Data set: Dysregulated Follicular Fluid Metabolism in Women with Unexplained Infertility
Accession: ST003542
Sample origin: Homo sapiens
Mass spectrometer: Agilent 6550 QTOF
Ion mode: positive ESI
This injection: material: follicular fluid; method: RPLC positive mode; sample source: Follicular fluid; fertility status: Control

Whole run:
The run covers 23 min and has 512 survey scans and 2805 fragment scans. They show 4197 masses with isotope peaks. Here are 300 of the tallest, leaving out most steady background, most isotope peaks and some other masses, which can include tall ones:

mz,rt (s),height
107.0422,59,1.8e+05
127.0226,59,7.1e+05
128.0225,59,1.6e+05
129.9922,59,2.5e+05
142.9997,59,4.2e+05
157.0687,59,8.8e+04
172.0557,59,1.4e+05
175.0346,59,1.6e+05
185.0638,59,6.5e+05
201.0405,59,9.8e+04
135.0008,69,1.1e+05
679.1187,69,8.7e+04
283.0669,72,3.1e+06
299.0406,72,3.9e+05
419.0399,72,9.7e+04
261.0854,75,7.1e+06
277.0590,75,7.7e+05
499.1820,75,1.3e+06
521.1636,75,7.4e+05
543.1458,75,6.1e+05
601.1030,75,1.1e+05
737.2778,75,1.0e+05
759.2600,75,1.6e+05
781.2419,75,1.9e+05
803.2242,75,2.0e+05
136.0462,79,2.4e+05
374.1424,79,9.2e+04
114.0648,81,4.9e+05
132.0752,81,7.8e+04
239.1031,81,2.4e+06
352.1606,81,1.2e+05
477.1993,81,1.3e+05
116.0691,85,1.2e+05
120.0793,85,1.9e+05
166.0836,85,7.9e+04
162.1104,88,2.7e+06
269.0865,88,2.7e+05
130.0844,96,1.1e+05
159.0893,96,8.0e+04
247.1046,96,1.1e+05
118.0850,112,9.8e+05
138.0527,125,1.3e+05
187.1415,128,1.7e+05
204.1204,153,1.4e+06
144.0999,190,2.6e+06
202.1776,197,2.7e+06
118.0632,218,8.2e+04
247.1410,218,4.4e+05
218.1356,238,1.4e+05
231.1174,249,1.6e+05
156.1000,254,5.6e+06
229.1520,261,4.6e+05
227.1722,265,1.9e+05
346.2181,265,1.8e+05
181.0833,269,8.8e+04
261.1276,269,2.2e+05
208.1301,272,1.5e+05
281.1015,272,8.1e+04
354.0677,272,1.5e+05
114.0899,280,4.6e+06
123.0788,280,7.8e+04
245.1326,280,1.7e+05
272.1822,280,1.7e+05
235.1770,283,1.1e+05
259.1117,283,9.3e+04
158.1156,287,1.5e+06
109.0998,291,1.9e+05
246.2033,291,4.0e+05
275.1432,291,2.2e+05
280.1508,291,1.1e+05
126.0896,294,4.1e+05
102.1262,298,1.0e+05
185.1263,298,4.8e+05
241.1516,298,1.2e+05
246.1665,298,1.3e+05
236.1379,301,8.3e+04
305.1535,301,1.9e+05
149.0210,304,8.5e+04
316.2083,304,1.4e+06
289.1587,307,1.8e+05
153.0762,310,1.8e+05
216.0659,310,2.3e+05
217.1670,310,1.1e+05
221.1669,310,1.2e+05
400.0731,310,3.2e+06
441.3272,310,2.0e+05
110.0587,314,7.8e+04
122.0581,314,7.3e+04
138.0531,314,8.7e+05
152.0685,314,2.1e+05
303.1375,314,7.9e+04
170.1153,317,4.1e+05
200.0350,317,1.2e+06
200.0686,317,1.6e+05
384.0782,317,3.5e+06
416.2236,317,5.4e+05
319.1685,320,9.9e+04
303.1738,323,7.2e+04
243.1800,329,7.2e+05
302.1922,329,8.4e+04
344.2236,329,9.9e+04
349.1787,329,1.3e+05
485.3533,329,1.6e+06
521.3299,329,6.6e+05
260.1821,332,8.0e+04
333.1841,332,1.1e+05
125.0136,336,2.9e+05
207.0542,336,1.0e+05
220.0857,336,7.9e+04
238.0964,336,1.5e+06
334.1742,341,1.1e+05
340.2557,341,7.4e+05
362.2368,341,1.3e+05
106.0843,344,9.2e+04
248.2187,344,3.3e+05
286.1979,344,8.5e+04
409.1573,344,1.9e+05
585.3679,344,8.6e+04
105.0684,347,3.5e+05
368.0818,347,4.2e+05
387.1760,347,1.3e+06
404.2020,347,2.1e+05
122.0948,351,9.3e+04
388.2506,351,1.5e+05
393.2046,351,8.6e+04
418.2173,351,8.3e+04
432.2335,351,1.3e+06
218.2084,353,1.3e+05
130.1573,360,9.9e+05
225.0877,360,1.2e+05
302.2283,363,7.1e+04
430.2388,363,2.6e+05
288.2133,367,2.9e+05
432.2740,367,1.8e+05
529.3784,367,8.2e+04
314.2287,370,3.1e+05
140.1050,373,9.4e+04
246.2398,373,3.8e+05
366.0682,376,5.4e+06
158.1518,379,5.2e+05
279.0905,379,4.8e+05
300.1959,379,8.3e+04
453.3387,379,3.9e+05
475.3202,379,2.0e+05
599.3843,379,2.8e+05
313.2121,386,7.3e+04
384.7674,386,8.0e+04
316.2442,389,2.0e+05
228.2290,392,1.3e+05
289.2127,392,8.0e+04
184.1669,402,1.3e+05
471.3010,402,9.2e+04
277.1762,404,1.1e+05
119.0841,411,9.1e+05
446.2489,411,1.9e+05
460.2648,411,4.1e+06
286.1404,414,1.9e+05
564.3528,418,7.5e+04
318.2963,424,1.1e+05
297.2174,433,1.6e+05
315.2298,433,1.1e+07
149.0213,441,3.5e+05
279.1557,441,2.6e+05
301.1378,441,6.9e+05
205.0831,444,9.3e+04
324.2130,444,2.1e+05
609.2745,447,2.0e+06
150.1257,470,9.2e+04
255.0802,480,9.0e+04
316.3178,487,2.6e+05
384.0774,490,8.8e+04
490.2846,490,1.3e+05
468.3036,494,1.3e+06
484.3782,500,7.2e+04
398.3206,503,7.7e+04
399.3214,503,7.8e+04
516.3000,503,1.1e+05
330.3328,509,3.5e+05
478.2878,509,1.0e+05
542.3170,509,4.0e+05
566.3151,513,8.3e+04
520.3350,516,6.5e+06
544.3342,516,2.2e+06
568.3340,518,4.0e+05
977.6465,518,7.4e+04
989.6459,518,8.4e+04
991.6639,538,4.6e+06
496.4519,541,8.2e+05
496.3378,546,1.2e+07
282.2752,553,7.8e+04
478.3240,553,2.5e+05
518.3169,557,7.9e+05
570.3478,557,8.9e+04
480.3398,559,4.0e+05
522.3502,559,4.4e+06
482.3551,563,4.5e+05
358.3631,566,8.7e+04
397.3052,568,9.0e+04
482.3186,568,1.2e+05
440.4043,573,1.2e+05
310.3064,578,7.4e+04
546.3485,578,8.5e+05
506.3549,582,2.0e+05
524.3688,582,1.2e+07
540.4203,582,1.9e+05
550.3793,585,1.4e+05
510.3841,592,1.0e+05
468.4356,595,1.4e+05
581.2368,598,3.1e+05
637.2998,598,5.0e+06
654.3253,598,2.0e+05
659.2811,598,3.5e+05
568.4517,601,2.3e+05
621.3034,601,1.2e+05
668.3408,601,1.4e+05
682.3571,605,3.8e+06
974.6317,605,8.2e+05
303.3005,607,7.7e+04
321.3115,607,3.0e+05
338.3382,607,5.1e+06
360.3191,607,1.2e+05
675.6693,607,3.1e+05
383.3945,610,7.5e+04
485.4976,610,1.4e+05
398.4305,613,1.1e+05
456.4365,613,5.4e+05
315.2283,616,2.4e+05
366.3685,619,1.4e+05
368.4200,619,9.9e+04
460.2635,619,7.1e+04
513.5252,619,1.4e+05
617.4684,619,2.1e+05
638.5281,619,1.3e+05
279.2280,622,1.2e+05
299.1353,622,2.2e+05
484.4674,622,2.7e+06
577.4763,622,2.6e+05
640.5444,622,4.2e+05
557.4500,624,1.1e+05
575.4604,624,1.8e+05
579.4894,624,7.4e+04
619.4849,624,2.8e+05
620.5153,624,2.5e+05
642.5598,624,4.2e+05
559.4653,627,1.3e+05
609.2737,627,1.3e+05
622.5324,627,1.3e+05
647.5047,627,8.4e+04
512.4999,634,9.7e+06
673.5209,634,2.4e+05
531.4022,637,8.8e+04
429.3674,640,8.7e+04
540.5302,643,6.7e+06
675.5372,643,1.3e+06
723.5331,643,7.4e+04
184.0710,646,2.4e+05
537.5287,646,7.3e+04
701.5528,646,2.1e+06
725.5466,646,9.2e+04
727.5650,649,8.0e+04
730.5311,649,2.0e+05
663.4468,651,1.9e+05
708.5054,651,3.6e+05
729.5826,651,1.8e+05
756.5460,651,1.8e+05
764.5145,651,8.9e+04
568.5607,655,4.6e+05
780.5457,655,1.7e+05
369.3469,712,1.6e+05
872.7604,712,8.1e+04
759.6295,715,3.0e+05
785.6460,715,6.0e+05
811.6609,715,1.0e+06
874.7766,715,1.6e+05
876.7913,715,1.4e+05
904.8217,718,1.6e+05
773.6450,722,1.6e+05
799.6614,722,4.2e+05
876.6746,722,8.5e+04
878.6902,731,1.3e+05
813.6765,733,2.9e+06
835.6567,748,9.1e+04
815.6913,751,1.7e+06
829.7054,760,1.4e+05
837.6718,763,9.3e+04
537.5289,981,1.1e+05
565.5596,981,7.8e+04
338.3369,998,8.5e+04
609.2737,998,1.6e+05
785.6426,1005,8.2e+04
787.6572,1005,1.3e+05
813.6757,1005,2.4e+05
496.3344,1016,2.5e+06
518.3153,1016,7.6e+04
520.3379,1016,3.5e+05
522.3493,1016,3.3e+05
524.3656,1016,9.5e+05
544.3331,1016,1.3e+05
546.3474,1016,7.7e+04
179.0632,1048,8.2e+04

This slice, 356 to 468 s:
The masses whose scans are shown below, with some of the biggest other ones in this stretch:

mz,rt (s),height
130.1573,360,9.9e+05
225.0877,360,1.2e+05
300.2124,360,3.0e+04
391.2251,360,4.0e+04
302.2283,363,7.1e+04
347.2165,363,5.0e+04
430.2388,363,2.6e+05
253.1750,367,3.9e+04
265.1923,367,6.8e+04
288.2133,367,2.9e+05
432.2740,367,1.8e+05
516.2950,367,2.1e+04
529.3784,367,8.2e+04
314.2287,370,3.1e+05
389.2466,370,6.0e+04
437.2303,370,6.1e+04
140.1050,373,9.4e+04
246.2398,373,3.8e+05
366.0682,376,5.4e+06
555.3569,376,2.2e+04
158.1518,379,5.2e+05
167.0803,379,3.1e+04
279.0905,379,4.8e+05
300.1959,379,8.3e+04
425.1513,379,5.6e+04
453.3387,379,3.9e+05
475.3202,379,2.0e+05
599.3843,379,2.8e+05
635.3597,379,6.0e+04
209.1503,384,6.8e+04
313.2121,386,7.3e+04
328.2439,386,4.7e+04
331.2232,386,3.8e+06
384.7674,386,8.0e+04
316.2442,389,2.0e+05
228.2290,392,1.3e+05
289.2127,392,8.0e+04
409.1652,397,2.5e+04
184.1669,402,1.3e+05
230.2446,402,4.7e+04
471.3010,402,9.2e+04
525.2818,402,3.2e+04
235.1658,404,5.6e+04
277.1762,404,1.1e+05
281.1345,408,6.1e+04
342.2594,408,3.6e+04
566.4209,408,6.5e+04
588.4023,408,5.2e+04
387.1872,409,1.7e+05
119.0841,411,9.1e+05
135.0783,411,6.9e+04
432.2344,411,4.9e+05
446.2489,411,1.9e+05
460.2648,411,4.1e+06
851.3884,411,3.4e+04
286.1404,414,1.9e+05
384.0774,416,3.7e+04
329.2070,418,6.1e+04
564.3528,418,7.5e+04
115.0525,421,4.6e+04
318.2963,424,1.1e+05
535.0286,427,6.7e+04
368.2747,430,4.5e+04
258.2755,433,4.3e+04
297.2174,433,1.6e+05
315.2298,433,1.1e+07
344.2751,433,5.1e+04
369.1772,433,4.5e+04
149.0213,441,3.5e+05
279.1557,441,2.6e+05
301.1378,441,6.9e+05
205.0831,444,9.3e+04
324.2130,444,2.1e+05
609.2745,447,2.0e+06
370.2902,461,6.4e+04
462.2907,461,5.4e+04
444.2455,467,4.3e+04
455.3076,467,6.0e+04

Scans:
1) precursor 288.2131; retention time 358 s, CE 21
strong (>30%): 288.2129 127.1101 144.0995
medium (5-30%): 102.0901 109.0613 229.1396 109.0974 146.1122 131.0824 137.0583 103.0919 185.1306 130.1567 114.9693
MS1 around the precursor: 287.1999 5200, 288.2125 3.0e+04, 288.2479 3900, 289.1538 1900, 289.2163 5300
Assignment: Best ion formula, uncertain: C15H30NO4+. A better scan would help confirm this.

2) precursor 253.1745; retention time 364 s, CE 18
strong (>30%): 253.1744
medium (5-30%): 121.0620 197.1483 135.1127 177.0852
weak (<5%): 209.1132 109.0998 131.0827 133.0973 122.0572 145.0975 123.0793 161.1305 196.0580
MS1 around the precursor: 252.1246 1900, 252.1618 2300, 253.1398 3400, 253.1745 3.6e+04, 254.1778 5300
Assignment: No confident formula. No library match.

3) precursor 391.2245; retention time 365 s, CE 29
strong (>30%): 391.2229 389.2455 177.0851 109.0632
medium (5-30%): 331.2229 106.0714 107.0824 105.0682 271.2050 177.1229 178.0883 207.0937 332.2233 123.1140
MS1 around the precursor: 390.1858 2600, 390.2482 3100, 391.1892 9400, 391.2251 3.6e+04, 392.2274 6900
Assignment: By mass alone: 105.0682 C8H9+. No confident formula. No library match.

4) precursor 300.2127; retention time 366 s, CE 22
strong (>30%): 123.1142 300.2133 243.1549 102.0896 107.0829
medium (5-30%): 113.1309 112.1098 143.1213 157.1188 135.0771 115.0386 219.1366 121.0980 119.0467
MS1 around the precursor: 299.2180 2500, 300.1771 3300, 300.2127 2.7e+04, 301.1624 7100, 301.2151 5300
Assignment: By mass alone: 113.1309 C8H17+. No confident formula. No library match.

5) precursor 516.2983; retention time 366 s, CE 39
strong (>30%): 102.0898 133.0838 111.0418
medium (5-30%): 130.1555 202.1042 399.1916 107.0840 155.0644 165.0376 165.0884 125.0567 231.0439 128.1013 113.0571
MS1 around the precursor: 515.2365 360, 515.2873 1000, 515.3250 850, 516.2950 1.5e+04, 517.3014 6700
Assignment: By mass alone: 107.0840 C8H11+. No confident formula. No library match.

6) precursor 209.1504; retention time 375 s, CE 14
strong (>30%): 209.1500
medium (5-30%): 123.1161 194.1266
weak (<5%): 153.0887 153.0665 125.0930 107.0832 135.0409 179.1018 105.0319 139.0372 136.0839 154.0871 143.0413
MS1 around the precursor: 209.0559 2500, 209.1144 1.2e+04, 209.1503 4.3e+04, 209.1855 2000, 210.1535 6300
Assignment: Losses from the precursor: C4H8 to 153.0887. No confident formula. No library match.

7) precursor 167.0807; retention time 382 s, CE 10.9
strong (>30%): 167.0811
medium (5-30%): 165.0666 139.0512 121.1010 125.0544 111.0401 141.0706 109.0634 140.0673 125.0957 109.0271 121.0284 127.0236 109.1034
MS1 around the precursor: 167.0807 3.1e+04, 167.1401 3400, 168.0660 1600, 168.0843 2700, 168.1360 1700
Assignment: No confident formula. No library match.

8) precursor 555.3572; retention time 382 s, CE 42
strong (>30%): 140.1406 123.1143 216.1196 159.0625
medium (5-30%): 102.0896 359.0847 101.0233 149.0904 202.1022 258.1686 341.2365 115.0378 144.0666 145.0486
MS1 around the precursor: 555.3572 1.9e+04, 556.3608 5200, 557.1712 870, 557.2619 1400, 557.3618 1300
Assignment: By mass alone: 149.0904 C5H13N2O3+, 115.0378 C5H7O3+, 101.0233 C4H5O3+. No confident formula. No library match.

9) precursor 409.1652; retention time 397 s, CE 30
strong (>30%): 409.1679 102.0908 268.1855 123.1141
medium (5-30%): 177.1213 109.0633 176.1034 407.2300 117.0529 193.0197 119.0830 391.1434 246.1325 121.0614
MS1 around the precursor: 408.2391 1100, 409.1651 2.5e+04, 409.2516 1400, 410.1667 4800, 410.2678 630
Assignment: By mass alone: 117.0529 C5H9O3+, 102.0908 C5H12NO+. No confident formula. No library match.

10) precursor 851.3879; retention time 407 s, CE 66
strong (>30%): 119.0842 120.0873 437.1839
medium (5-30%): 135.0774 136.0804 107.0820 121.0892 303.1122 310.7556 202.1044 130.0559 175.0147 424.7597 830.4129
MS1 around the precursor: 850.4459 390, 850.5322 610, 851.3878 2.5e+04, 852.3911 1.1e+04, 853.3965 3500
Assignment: By mass alone: 119.0842 C9H11+. No confident formula. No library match.

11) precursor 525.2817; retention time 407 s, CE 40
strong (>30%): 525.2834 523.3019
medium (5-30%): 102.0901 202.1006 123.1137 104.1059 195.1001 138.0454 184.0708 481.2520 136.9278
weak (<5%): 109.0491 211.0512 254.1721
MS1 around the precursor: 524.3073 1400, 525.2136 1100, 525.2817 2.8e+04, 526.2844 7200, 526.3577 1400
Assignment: Best ion formula, uncertain: C22H46NaO12+. Another ion of the same compound would help confirm this.

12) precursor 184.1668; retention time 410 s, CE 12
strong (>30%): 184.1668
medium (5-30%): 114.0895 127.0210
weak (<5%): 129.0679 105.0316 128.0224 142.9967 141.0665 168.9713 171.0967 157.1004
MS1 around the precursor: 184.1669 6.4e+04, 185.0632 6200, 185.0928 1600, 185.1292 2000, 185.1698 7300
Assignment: No confident formula. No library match.

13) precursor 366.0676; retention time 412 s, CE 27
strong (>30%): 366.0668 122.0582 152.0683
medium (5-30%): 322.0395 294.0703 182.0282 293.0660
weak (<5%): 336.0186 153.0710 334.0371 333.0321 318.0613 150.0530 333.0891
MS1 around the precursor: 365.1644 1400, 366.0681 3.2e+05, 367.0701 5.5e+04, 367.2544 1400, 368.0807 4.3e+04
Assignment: Composition C16H14F2N3O3S+; not identified further.

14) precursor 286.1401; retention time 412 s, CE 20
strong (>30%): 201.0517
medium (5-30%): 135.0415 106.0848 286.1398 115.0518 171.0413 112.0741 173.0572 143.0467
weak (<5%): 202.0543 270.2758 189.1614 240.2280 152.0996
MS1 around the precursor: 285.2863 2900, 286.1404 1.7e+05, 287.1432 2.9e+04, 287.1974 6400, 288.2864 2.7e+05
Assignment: Composition C17H20NO3+; not identified further. A better scan would help confirm this. Some main peaks are unassigned, so the spectrum may be mixed.

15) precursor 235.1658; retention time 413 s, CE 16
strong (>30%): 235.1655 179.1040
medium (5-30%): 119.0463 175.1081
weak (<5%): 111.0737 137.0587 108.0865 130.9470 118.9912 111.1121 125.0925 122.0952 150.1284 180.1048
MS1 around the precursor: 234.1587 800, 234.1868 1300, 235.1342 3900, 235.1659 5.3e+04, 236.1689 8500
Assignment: Losses from the precursor: C4H8 to 179.1040. No confident formula. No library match.

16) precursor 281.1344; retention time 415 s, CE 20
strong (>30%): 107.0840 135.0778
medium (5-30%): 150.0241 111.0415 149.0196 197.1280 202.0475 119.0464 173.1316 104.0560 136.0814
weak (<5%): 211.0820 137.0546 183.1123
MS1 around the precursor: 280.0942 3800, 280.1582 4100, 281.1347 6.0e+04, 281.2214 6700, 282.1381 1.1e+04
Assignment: Best ion formula, uncertain: C15H21O5+. The call may need more than this one scan.

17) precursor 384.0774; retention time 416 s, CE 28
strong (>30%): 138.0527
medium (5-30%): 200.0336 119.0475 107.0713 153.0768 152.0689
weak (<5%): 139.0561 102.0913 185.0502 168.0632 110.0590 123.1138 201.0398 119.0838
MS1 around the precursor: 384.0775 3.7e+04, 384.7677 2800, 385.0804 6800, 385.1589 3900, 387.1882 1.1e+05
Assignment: Tentatively Pantoprazole, COc1ccnc(CS(=O)c2nc3cc(OC(F)F)ccc3[nH]2)c1OC (C16H15F2N3O4S, [M+H]+). Some main peaks are unassigned, so the spectrum may be mixed.

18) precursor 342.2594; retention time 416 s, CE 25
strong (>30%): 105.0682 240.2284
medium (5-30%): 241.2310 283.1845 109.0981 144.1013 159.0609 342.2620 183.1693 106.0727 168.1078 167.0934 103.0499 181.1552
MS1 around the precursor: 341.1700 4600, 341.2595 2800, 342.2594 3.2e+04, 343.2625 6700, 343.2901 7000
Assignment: Best ion formula, uncertain: C19H36NO4+. A better scan would help confirm this.

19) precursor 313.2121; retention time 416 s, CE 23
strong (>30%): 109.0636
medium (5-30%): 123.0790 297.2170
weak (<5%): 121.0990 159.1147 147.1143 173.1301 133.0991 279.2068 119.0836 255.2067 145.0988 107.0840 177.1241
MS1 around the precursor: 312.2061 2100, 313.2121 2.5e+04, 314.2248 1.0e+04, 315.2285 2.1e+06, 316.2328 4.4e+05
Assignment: Ion C21H29O2+, likely [M+H]+ of C21H28O2; structure open.
Peak formulas, by exact mass: 109.0636: C7H9O+; 123.0790: C8H11O+ (loss of C13H18O)
Structure candidates for C21H28O2 [M+H]+, most likely first: 16-Dehydroprogesterone, CC(=O)C1=CCC2C3CCC4=CC(=O)CCC4(C)C3CCC12C, p=0.22; CC12CCC(=O)C=C1CCC1C2CCC2(C)C(=CC=O)CCC12, p=0.12; ethisterone, C#CC1(O)CCC2C3CCC4=CC(=O)CCC4(C)C3CCC21C, p=0.07; CC=C1C(=O)CC2C3CC=C4CC(=O)CCC4(C)C3CCC12C (in silico), p=0.04; not listed, p=0.55

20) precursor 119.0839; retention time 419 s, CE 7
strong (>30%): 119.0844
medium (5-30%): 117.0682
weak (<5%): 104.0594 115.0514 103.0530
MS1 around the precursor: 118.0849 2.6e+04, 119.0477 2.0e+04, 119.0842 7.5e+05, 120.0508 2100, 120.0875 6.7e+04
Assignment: Composition C9H11+; not identified further. A better scan would help confirm this.

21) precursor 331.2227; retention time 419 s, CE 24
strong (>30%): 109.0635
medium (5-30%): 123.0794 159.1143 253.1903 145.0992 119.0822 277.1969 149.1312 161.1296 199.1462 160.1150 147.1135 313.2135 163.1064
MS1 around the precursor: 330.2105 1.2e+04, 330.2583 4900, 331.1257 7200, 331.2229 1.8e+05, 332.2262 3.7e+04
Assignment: [M+H]+ of C21H30O3; probably hydroxyprogesterone, CC(=O)C1(O)CCC2C3CCC4=CC(=O)CCC4(C)C3CCC21C or a near isomer. A better scan would help confirm this.
Peak formulas, by exact mass: 109.0635: C7H9O+; 123.0794: C8H11O+; 145.0992: C11H13+ (loss of C10H18O3); 149.1312: C11H17+ (loss of C10H14O3); 199.1462: C15H19+ (loss of C6H12O3); 313.2135: C21H29O2+ (loss of H2O)
Structure candidates for C21H30O3 [M+H]+, most likely first: hydroxyprogesterone, CC(=O)C1(O)CCC2C3CCC4=CC(=O)CCC4(C)C3CCC21C, p=0.41; 21-hydroxyprogesterone64-85-7, CC12CCC(=O)C=C1CCC1C2CCC2(C)C(C(=O)CO)CCC12, p=0.13; CCC12CCC3C4CCC(=O)C=C4CCC3C1CCC2C(=O)CO, p=0.08; CC12CCC(=O)C=C1CCC1C2CCC2(C)C1CCC21OC1(C)O, p=0.08; 16alpha-hydroxyprogesterone, CC(=O)C1C(O)CC2C3CCC4=CC(=O)CCC4(C)C3CCC21C, p=0.06; not listed, p=0.24

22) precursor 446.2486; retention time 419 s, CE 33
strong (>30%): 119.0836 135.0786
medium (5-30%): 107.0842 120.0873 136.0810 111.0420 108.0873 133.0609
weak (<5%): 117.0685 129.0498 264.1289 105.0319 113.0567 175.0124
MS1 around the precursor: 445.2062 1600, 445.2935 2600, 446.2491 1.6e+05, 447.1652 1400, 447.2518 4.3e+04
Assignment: Ion C25H36NO6+, likely [M+NH4]+ of C25H32O6; structure open. A better scan would help confirm this.
Peak formulas, by exact mass: 107.0842: C8H11+; 117.0685: C9H9+; 119.0836: C9H11+; 135.0786: C9H11O+
Structure candidates for C25H32O6 [M+NH4]+, most likely first: Cc1ccc(C2OC(C(O)CO)C3OC(c4ccc(C)c(C)c4)OC(C)C3O2)cc1C, p=0.12; Cc1ccc(C2OC3COC(c4ccc(C(C)C)cc4)OC3C(C(O)CO)O2)cc1C, p=0.08; Cc1ccc(C2OCC3OC(c4ccc(C(C)C)cc4)OC(C(O)CO)C3O2)cc1C, p=0.05; not listed, p=0.75

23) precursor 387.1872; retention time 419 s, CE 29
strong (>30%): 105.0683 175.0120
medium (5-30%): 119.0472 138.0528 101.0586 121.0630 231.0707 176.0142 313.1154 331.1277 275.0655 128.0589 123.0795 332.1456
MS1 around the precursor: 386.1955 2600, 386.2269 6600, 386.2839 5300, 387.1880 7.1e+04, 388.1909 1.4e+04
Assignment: By mass alone: 123.0795 C8H11O+, 105.0683 C8H9+. No confident formula. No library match.

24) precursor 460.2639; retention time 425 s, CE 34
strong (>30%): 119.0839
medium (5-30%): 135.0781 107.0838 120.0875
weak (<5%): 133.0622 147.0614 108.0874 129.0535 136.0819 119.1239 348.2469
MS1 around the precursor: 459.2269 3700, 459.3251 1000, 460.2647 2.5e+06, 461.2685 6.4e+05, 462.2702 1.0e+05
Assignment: Composition C26H38NO6+; not identified further. A better scan would help confirm this.
Peak formulas, by exact mass: 107.0838: C8H11+; 119.0839: C9H11+

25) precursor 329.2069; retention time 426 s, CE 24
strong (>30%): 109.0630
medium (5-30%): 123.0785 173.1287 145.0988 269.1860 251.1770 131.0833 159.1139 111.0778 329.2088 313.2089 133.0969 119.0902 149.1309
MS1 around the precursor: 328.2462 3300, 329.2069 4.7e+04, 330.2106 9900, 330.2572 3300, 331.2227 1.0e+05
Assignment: Losses from the precursor: C2H4O2 to 269.1860. By mass alone: 149.1309 C11H17+. Ranked ion formulas (unconfirmed): C19H30NaO3+ 0.14. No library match.

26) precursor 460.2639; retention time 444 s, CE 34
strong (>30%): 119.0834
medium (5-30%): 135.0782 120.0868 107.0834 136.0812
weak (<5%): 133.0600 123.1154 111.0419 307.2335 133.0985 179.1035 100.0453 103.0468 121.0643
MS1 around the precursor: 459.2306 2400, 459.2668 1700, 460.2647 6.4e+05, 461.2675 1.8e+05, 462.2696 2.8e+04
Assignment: Composition C26H38NO6+; not identified further. A better scan would help confirm this. Some main peaks are unassigned, so the spectrum may be mixed.

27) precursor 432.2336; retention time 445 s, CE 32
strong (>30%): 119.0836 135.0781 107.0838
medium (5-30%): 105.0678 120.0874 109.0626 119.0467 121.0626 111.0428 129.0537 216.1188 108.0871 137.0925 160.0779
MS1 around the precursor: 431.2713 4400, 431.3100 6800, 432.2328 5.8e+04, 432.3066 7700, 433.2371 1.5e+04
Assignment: Best ion formula, uncertain: C24H34NO6+. A better scan would help confirm this.
Peak formulas, by exact mass: 107.0838: C8H11+; 111.0428: C6H7O2+; 119.0836: C9H11+; 129.0537: C6H9O3+

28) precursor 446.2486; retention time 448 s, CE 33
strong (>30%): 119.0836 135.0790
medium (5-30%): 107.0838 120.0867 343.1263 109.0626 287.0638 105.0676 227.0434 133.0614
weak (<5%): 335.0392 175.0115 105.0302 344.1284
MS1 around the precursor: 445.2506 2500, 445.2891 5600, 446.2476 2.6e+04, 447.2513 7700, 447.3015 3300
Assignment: By mass alone: 119.0836 C9H11+, 107.0838 C8H11+. No confident formula. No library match.

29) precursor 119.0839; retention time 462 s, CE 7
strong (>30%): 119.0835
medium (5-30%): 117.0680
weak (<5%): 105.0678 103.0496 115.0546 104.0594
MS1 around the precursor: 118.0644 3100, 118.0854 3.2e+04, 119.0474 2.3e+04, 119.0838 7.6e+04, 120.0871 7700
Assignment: This mass peaks at the same time as that of scan 24, which has this ion among its fragments, so it may be a piece broken off in the ion source. Without that clue: Composition C9H11+; not identified further. A better scan would help confirm this.

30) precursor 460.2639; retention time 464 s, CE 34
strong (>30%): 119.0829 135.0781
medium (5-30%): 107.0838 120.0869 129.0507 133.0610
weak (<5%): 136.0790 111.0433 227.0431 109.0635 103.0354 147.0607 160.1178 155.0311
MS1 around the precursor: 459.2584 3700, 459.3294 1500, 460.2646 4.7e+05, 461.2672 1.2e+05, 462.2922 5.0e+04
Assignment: Composition C26H38NO6+; not identified further. A better scan would help confirm this. Some main peaks are unassigned, so the spectrum may be mixed.

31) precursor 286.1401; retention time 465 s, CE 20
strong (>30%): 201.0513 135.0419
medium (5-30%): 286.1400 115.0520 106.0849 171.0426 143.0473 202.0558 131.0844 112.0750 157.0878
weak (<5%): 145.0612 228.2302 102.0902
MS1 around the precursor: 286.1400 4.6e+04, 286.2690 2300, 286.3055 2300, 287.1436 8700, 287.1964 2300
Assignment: Best ion formula, uncertain: C17H20NO3+. A better scan would help confirm this.

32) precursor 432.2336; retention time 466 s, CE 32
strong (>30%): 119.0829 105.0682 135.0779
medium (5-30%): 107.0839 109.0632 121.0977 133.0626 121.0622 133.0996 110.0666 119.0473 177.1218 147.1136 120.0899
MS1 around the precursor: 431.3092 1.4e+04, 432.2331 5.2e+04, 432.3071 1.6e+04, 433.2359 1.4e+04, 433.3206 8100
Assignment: Best ion formula, uncertain: C24H34NO6+. A better scan would help confirm this. Some main peaks are unassigned, so the spectrum may be mixed.

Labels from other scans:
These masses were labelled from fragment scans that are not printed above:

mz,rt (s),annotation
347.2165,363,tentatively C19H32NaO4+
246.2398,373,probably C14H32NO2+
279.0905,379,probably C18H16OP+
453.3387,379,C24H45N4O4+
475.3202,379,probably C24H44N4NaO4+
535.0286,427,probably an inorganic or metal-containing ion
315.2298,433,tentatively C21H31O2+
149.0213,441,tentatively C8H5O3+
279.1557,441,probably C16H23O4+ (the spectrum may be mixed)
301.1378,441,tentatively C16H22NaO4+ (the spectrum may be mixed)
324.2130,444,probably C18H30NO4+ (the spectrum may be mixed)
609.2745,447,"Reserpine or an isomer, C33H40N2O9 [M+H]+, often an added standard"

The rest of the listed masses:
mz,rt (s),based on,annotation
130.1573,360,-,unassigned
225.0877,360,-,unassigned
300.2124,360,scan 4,unassigned
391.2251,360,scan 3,unassigned
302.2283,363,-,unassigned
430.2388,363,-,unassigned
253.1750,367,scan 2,unassigned
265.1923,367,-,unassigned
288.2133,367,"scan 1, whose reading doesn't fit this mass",unassigned
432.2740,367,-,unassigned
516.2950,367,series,"likely an ethoxylated polymer, in a series with steps of C2H4O"
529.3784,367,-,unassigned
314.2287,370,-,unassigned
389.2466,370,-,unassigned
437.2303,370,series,"likely an ethoxylated polymer, in a series with steps of C2H4O"
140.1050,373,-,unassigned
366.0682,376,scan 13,probably C16H14F2N3O3S+
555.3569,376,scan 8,unassigned
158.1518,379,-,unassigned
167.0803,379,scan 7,unassigned
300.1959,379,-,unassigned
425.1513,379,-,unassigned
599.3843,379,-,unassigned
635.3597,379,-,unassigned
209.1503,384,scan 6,unassigned
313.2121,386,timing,probably [M+H-H2O]+ of the molecule that gives 331.2232 (likely hydroxyprogesterone or an isomer)
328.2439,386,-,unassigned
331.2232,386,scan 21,"likely hydroxyprogesterone or an isomer, C21H30O3 [M+H]+"
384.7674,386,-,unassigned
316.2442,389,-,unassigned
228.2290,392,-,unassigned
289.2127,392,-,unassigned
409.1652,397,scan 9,unassigned
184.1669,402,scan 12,unassigned
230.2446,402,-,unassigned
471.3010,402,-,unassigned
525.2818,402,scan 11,tentatively C22H46NaO12+
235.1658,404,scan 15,unassigned
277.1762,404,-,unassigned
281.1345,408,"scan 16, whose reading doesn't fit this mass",unassigned
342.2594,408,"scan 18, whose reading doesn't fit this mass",unassigned
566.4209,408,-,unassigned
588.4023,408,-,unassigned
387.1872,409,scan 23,unassigned
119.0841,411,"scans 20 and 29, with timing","C9H11+, probably an in-source fragment of the molecule that gives 460.2648 (C26H38NO6+)"
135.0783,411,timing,probably an in-source fragment of the molecule that gives 446.2489 (C25H32O6)
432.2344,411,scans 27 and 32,tentatively C24H34NO6+
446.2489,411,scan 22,probably C25H32O6 [M+NH4]+
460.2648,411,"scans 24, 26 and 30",probably C26H38NO6+
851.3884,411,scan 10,unassigned
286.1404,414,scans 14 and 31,probably C17H20NO3+ (the spectrum may be mixed)
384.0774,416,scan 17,"tentatively Pantoprazole, C16H15F2N3O4S [M+H]+ (the spectrum may be mixed)"
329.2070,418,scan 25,unassigned
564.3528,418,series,"likely an ethoxylated polymer, in a series with steps of C2H4O"
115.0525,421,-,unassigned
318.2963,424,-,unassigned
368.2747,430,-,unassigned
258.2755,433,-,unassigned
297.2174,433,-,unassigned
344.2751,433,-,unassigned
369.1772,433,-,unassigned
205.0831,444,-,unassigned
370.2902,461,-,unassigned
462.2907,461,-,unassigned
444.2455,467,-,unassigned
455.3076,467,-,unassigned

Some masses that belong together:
- At 386 s, 2 masses probably come from one molecule, likely hydroxyprogesterone or an isomer (C21H30O3): 331.2232 [M+H]+ and 313.2121 [M+H-H2O]+.
- At 411 s, 2 masses probably come from one molecule, C25H32O6: 446.2489 [M+NH4]+ and 135.0783 fragment.